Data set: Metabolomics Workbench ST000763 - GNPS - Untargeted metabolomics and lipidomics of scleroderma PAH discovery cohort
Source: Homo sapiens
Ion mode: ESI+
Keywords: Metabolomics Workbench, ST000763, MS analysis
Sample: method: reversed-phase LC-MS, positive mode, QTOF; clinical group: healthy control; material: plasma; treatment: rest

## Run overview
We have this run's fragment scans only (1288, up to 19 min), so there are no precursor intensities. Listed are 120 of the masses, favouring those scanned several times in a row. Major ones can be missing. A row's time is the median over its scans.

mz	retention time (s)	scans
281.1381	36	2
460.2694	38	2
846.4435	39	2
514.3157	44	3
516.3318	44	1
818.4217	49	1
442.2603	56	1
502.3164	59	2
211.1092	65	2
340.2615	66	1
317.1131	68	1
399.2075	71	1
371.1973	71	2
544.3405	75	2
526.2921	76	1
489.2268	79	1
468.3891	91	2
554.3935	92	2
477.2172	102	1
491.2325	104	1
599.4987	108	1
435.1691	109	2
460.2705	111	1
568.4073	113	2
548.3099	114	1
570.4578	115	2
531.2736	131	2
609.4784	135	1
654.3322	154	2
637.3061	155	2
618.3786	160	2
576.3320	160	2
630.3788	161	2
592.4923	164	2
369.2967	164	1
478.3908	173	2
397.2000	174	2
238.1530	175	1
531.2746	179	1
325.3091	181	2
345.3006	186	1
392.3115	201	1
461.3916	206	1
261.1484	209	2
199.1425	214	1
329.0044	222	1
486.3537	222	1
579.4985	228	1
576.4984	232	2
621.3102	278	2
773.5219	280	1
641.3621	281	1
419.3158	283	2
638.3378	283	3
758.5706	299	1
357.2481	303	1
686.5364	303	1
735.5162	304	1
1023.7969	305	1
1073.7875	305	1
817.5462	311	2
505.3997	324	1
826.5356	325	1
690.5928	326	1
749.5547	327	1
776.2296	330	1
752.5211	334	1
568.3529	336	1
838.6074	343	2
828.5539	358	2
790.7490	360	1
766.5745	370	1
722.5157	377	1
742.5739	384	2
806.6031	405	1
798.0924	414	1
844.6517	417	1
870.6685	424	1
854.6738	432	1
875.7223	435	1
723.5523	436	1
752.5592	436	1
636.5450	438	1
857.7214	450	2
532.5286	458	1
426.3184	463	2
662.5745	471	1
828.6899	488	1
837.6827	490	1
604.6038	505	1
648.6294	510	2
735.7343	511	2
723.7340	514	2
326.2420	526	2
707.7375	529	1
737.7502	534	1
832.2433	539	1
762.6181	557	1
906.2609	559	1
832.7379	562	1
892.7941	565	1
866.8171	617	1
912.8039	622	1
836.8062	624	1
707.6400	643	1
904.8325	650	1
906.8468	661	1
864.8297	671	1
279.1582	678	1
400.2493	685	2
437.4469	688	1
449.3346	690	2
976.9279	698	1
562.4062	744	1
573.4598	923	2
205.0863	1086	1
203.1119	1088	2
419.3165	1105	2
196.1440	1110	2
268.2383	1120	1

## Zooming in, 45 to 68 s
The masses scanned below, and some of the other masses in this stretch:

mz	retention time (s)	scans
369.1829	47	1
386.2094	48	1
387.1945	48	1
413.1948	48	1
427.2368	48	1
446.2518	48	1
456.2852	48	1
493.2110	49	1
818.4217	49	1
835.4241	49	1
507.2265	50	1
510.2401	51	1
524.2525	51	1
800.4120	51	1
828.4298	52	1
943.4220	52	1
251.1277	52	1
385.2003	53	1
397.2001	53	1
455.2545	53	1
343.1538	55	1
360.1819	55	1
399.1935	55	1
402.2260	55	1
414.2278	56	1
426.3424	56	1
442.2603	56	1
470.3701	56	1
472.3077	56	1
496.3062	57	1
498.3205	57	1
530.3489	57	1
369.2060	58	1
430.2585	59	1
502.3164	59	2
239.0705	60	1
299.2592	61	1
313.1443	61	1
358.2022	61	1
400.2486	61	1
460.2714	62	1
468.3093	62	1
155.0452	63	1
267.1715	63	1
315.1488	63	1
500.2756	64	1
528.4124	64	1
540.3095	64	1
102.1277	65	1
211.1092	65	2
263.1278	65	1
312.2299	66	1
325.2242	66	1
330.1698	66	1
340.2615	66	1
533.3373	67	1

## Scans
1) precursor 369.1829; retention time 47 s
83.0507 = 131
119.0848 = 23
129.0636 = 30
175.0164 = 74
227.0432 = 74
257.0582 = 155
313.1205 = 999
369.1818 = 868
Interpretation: Neutral losses: C4H8 to 313.1205. Best ion formula, uncertain: C21H25N2O4+. A better scan would help confirm this.

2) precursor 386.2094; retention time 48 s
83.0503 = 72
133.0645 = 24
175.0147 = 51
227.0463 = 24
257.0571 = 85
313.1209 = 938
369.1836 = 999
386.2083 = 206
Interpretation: Neutral losses: NH3 to 369.1836. Best ion formula, uncertain: C19H33NO5P+.

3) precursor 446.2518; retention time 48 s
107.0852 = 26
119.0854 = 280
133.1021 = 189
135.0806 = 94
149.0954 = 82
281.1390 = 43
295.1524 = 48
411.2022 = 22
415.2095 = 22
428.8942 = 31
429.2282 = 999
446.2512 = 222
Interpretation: Fragments with one fitting formula: 133.1021 C10H13+, 119.0854 C9H11+. No formula scored well. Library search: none.

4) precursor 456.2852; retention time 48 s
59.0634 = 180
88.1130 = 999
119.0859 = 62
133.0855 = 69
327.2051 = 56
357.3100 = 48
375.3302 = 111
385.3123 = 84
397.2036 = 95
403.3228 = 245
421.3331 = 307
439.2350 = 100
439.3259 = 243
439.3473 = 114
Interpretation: Fragments with one fitting formula: 119.0859 C9H11+, 88.1130 C5H14N+. No formula scored well. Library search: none.

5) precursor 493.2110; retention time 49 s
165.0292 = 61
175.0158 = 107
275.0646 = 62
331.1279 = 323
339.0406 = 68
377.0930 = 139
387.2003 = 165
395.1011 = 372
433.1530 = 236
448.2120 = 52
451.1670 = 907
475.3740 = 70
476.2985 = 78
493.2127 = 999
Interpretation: Best ion formula, uncertain: C22H39O8P2+. This ion alone may not settle the call.

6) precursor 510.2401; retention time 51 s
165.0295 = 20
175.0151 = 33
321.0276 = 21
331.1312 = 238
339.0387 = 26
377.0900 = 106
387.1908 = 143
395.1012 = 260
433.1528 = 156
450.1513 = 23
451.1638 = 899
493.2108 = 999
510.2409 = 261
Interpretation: Likely formula C22H38O8P2 ([M+NH4]+, ion C22H42NO8P2+). A better scan would help confirm this.

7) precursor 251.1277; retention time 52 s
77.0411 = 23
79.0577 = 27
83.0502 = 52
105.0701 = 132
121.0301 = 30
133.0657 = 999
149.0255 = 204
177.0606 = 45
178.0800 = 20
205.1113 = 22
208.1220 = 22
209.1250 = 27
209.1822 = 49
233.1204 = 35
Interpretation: Neutral losses: C6H10O4 to 105.0701. Likely formula C14H18O4 ([M+H]+, ion C14H19O4+). A better scan would help confirm this.
Structure candidates for C14H18O4 [M+H]+, most likely first: 2-methylpropanoyloxymethyl 4-ethylbenzoate, CCc1ccc(C(=O)OCOC(=O)C(C)C)cc1 0.13 | none of these 0.87

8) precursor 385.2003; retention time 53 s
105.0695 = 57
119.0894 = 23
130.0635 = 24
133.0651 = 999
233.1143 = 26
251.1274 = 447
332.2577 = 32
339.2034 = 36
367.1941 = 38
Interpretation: Likely formula C23H28O5 ([M+H]+, ion C23H29O5+).

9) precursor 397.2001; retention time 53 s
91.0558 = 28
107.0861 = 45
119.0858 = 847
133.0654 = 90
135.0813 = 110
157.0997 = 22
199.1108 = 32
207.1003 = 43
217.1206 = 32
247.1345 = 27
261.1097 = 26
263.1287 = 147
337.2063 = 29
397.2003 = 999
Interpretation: Composition C24H29O5+; not identified further.
Structure candidates for C24H30O6 [M+H-H2O]+, most likely first: Dimethyldibenzylidene sorbitol, Cc1ccc(C2OC3COC(c4ccc(C)c(C)c4)OC3C(C(O)CO)O2)cc1C 0.21 | Cc1ccc(C)c(C2OC3COC(c4cc(C)ccc4C)OC3C(C(O)CO)O2)c1 0.04 | none of these 0.75

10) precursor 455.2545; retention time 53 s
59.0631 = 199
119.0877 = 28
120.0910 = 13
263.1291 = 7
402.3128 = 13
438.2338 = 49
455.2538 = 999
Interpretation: Composition C26H35N2O5+; not identified further. This ion alone may not settle the call.

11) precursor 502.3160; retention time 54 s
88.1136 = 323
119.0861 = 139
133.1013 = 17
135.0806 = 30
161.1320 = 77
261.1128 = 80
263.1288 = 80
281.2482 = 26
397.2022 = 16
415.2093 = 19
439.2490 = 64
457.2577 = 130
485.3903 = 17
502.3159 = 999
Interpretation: Neutral losses: C2H7N to 457.2577. Fragments with one fitting formula: 161.1320 C12H17+, 133.1013 C10H13+, 119.0861 C9H11+. No formula scored well. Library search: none.

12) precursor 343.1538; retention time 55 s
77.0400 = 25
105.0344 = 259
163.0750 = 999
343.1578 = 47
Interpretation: Tentatively Di(propylene glycol) dibenzoate, CC(COCC(C)OC(=O)c1ccccc1)OC(=O)c1ccccc1 (C20H22O5, [M+H]+).
Structure candidates for C20H22O5 [M+H]+, most likely first: Di(propylene glycol) dibenzoate, CC(COCC(C)OC(=O)c1ccccc1)OC(=O)c1ccccc1 0.69 | 2-(2-benzoyloxypropoxy)propyl benzoate, CC(COC(=O)c1ccccc1)OCC(C)OC(=O)c1ccccc1 0.09 | 3-(3-benzoyloxypropoxy)propyl benzoate, O=C(OCCCOCCCOC(=O)c1ccccc1)c1ccccc1 0.08 | 2-(1-benzoyloxypropan-2-yloxy)propyl benzoate, CC(COC(=O)c1ccccc1)OC(C)COC(=O)c1ccccc1 0.08 | none of these 0.06

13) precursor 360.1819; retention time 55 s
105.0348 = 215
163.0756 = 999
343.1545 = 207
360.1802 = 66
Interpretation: Comes out with scan 12, and together they fit one molecule, C20H22O5, as [M+H]+ there and [M+NH4]+ here. Neutral losses: NH3 to 343.1545. [M+NH4]+ of C20H22O5; a weak lead is Di(propylene glycol) dibenzoate, CC(COCC(C)OC(=O)c1ccccc1)OC(=O)c1ccccc1 or something close to it.
Structure candidates for C20H22O5 [M+NH4]+, most likely first: Di(propylene glycol) dibenzoate, CC(COCC(C)OC(=O)c1ccccc1)OC(=O)c1ccccc1 0.40 | 3-(3-benzoyloxypropoxy)propyl benzoate, O=C(OCCCOCCCOC(=O)c1ccccc1)c1ccccc1 0.08 | 2-(2-benzoyloxypropoxy)propyl benzoate, CC(COC(=O)c1ccccc1)OCC(C)OC(=O)c1ccccc1 0.04 | 2-(1-benzoyloxypropan-2-yloxy)propyl benzoate, CC(COC(=O)c1ccccc1)OC(C)COC(=O)c1ccccc1 0.03 | none of these 0.45

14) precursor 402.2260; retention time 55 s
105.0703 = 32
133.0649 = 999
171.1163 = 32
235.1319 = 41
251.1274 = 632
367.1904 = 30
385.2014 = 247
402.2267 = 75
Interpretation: Comes out with scan 8, and together they fit one molecule, C23H28O5, as [M+H]+ there and [M+NH4]+ here. So this ion is probably C23H32NO5+.

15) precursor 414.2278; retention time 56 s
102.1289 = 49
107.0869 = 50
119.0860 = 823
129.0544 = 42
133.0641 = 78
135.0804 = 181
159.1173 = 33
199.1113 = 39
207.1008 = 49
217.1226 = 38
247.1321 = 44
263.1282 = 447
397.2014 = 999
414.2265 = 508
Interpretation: Likely formula C24H28O5 ([M+NH4]+, ion C24H32NO5+).

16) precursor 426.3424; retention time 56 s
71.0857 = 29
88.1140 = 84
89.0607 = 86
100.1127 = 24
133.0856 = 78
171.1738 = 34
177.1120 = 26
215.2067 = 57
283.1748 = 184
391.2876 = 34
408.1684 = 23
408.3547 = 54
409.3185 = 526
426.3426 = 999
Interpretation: Likely formula C21H44O7 ([M+NH4]+, ion C21H48NO7+).
Structure candidates for C21H44O7 [M+NH4]+, most likely first: CCCCCCCCCOCCOCCOCCOCCOCCOCCO 0.45 | none of these 0.55

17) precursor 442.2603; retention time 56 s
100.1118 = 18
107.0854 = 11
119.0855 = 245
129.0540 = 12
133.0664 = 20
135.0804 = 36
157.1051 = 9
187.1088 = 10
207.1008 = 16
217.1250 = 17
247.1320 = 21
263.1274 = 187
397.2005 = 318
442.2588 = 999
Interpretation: Best ion formula, uncertain: C26H36NO5+.

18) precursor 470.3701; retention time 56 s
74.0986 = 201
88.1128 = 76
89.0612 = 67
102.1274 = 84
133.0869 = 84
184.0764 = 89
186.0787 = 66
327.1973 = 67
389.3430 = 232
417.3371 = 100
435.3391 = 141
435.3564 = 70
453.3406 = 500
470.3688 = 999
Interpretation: Best ion formula, uncertain: C23H52NO8+. A better scan would help confirm this.

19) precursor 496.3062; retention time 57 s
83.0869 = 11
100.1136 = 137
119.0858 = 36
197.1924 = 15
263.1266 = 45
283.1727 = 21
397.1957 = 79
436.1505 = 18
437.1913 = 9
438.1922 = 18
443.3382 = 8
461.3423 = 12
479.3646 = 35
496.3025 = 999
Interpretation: Fragments with one fitting formula: 119.0858 C9H11+. No formula scored well. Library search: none.

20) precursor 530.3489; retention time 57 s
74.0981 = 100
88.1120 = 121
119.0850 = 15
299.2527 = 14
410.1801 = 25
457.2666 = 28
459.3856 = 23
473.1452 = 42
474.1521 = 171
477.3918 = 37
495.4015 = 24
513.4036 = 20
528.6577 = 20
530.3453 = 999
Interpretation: Fragments with one fitting formula: 119.0850 C9H11+, 88.1120 C5H14N+. No formula scored well. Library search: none.

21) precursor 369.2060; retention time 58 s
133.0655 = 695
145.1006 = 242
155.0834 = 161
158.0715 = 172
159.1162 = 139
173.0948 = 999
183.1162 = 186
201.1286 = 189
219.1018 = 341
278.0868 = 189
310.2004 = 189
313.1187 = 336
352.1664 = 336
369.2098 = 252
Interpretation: Best ion formula, uncertain: C23H29O4+.

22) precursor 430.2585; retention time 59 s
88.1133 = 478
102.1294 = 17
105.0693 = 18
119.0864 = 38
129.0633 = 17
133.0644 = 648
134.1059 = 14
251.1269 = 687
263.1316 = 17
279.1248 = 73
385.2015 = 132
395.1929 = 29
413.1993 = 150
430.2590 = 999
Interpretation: Neutral losses: C2H7N to 385.2015. Fragments with one fitting formula: 119.0864 C9H11+. No formula scored well. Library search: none.

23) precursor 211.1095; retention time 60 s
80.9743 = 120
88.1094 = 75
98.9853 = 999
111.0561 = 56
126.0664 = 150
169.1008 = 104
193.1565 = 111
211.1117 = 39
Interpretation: Likely formula C8H19O4P ([M+H]+, ion C8H20O4P+). A better scan would help confirm this.
Structure candidates for C8H19O4P [M+H]+, most likely first: Di-n-butyl phosphate, CCCCOP(=O)(O)OCCCC 0.12 | none of these 0.88

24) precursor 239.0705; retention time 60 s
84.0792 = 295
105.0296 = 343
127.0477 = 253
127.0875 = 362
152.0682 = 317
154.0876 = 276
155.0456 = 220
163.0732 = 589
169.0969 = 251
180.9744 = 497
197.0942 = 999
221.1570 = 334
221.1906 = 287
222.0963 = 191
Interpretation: Fragments with one fitting formula: 127.0875 C6H11N2O+. No formula scored well. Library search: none.

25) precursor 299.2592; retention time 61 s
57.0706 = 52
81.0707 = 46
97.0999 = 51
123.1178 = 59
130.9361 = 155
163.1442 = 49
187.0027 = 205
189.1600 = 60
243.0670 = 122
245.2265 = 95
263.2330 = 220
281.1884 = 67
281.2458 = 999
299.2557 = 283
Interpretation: Composition C18H35O3+; not identified further. A better scan would help confirm this.

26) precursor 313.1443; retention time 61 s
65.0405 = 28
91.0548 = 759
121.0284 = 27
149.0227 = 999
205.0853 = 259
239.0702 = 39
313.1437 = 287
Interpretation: Likely Benzyl butyl phthalate, CCCCOC(=O)c1ccccc1C(=O)OCc1ccccc1 or a close isomer (C19H20O4, [M+H]+).
Structure candidates for C19H20O4 [M+H]+, most likely first: Benzyl butyl phthalate, CCCCOC(=O)c1ccccc1C(=O)OCc1ccccc1 0.45 | none of these 0.55

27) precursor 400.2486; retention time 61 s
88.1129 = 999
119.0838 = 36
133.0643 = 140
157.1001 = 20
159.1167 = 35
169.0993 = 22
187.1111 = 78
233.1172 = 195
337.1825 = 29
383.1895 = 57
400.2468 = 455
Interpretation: Formula only (level 4): C24H33NO4, [M+H]+.

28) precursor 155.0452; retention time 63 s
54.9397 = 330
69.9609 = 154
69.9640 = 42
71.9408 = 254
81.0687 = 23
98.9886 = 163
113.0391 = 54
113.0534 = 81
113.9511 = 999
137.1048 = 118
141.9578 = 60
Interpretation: Reads as inorganic or metal-containing ion.

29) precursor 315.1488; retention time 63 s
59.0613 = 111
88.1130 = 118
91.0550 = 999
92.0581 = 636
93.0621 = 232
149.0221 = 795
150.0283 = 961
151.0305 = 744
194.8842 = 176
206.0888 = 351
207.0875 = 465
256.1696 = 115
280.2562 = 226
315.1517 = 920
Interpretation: Best ion formula, uncertain: C19H21O4+. The selected precursor is its M+2 isotope peak.

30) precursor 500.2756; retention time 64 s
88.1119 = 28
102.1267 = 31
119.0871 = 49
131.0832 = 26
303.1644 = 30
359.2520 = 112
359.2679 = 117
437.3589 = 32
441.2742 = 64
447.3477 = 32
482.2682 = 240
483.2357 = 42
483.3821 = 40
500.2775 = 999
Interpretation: Best ion formula, uncertain: C27H38N3O6+.

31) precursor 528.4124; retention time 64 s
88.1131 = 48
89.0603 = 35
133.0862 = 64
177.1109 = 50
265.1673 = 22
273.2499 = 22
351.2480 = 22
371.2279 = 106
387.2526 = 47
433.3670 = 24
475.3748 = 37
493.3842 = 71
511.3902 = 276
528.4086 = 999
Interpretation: Composition C26H58NO9+; not identified further. A better scan would help confirm this.

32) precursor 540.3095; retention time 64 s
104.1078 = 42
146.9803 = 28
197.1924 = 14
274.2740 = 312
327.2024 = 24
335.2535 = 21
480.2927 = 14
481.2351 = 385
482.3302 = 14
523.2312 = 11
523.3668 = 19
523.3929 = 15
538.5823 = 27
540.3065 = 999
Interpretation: Neutral losses: C3H9N to 481.2351. Tentatively the lipid LPC 18:3 (C26H48NO7P, [M+Na]+).

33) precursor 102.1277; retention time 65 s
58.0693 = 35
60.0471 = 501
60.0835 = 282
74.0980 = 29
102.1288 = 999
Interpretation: Best ion formula, uncertain: C6H16N+.

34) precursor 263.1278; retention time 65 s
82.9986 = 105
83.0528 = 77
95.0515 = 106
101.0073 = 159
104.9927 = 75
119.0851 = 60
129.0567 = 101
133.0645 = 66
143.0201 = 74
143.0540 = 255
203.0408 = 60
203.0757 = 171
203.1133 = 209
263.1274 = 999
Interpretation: Composition C15H19O4+; not identified further. A better scan would help confirm this.

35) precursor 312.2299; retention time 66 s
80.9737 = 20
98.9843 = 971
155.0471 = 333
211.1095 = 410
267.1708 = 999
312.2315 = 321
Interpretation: Likely formula C14H31O4P ([M+NH4]+, ion C14H35NO4P+). Class: Organic phosphoric acids and derivatives.
Structure candidates for C14H31O4P [M+NH4]+, most likely first: dibutyl hexyl phosphate, CCCCCCOP(=O)(OCCCC)OCCCC 0.11 | butyl ethyl octyl phosphate, CCCCCCCCOP(=O)(OCC)OCCCC 0.04 | none of these 0.85

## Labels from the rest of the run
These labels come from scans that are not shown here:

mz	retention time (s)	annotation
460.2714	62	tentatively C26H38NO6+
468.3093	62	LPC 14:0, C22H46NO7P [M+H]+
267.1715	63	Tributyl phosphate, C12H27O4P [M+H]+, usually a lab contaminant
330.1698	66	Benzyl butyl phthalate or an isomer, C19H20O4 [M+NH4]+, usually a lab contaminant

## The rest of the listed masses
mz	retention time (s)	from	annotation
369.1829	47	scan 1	tentatively C21H25N2O4+
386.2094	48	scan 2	tentatively C19H33NO5P+
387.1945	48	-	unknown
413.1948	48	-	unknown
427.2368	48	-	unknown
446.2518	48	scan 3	unknown
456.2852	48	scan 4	unknown
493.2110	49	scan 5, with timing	probably [M+H]+ of the molecule that gives 510.2401 (C22H38O8P2)
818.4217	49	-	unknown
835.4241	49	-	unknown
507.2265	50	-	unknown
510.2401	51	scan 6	probably C22H38O8P2 [M+NH4]+
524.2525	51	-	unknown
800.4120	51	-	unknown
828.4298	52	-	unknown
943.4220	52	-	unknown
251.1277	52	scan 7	probably C14H18O4 [M+H]+
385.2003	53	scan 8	probably C23H28O5 [M+H]+
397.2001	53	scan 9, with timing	probably [M+H]+ of the molecule that gives 414.2278 (C24H28O5)
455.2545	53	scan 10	probably C26H35N2O5+
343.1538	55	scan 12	tentatively Di(propylene glycol) dibenzoate, C20H22O5 [M+H]+, usually a lab contaminant
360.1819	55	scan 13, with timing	probably [M+NH4]+ of the molecule that gives 343.1538 (tentatively Di(propylene glycol) dibenzoate), usually a lab contaminant
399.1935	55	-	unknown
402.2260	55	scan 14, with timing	probably [M+NH4]+ of the molecule that gives 385.2003 (C23H28O5)
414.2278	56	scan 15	probably C24H28O5 [M+NH4]+
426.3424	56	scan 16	probably C21H44O7 [M+NH4]+
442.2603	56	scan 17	tentatively C26H36NO5+
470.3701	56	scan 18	tentatively C23H52NO8+
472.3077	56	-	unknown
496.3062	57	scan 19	unknown
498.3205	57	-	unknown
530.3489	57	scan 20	unknown
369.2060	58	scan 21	tentatively C23H29O4+
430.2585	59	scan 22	unknown
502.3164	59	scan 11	unknown
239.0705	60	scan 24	unknown
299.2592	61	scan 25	probably C18H35O3+
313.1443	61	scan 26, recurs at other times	likely Benzyl butyl phthalate or an isomer, C19H20O4 [M+H]+, usually a lab contaminant (perhaps background, or a peak's tail)
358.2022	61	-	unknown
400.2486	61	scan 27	probably C24H33NO4 [M+H]+
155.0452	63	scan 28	probably an inorganic or metal-containing ion
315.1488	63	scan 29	perhaps an isotope peak of C19H21O4+
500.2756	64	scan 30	tentatively C27H38N3O6+
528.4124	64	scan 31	probably C26H58NO9+
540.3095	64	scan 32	tentatively LPC 18:3, C26H48NO7P [M+Na]+
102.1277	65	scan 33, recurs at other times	tentatively C6H16N+ (perhaps background, or a peak's tail)
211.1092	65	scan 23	probably C8H19O4P [M+H]+
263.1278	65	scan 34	probably C15H19O4+
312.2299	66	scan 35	probably C14H31O4P [M+NH4]+
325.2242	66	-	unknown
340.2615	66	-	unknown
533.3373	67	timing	probably [2M+H]+ of the molecule that gives 267.1715 (Tributyl phosphate), usually a lab contaminant

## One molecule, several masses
- At 51 s, 2 masses probably come from one molecule, C22H38O8P2: 510.2401 [M+NH4]+ and 493.2110 [M+H]+.
- At 53 s, 2 masses probably come from one molecule, C23H28O5: 385.2003 [M+H]+ and 402.2260 [M+NH4]+.
- At 55 s, 2 masses probably come from one molecule, tentatively Di(propylene glycol) dibenzoate (C20H22O5), usually a lab contaminant: 343.1538 [M+H]+ and 360.1819 [M+NH4]+.
- At 56 s, 2 masses probably come from one molecule, C24H28O5: 414.2278 [M+NH4]+ and 397.2001 [M+H]+.
- At 63 s, 2 masses probably come from one molecule, Tributyl phosphate (C12H27O4P), usually a lab contaminant: 267.1715 [M+H]+ and 533.3373 [2M+H]+.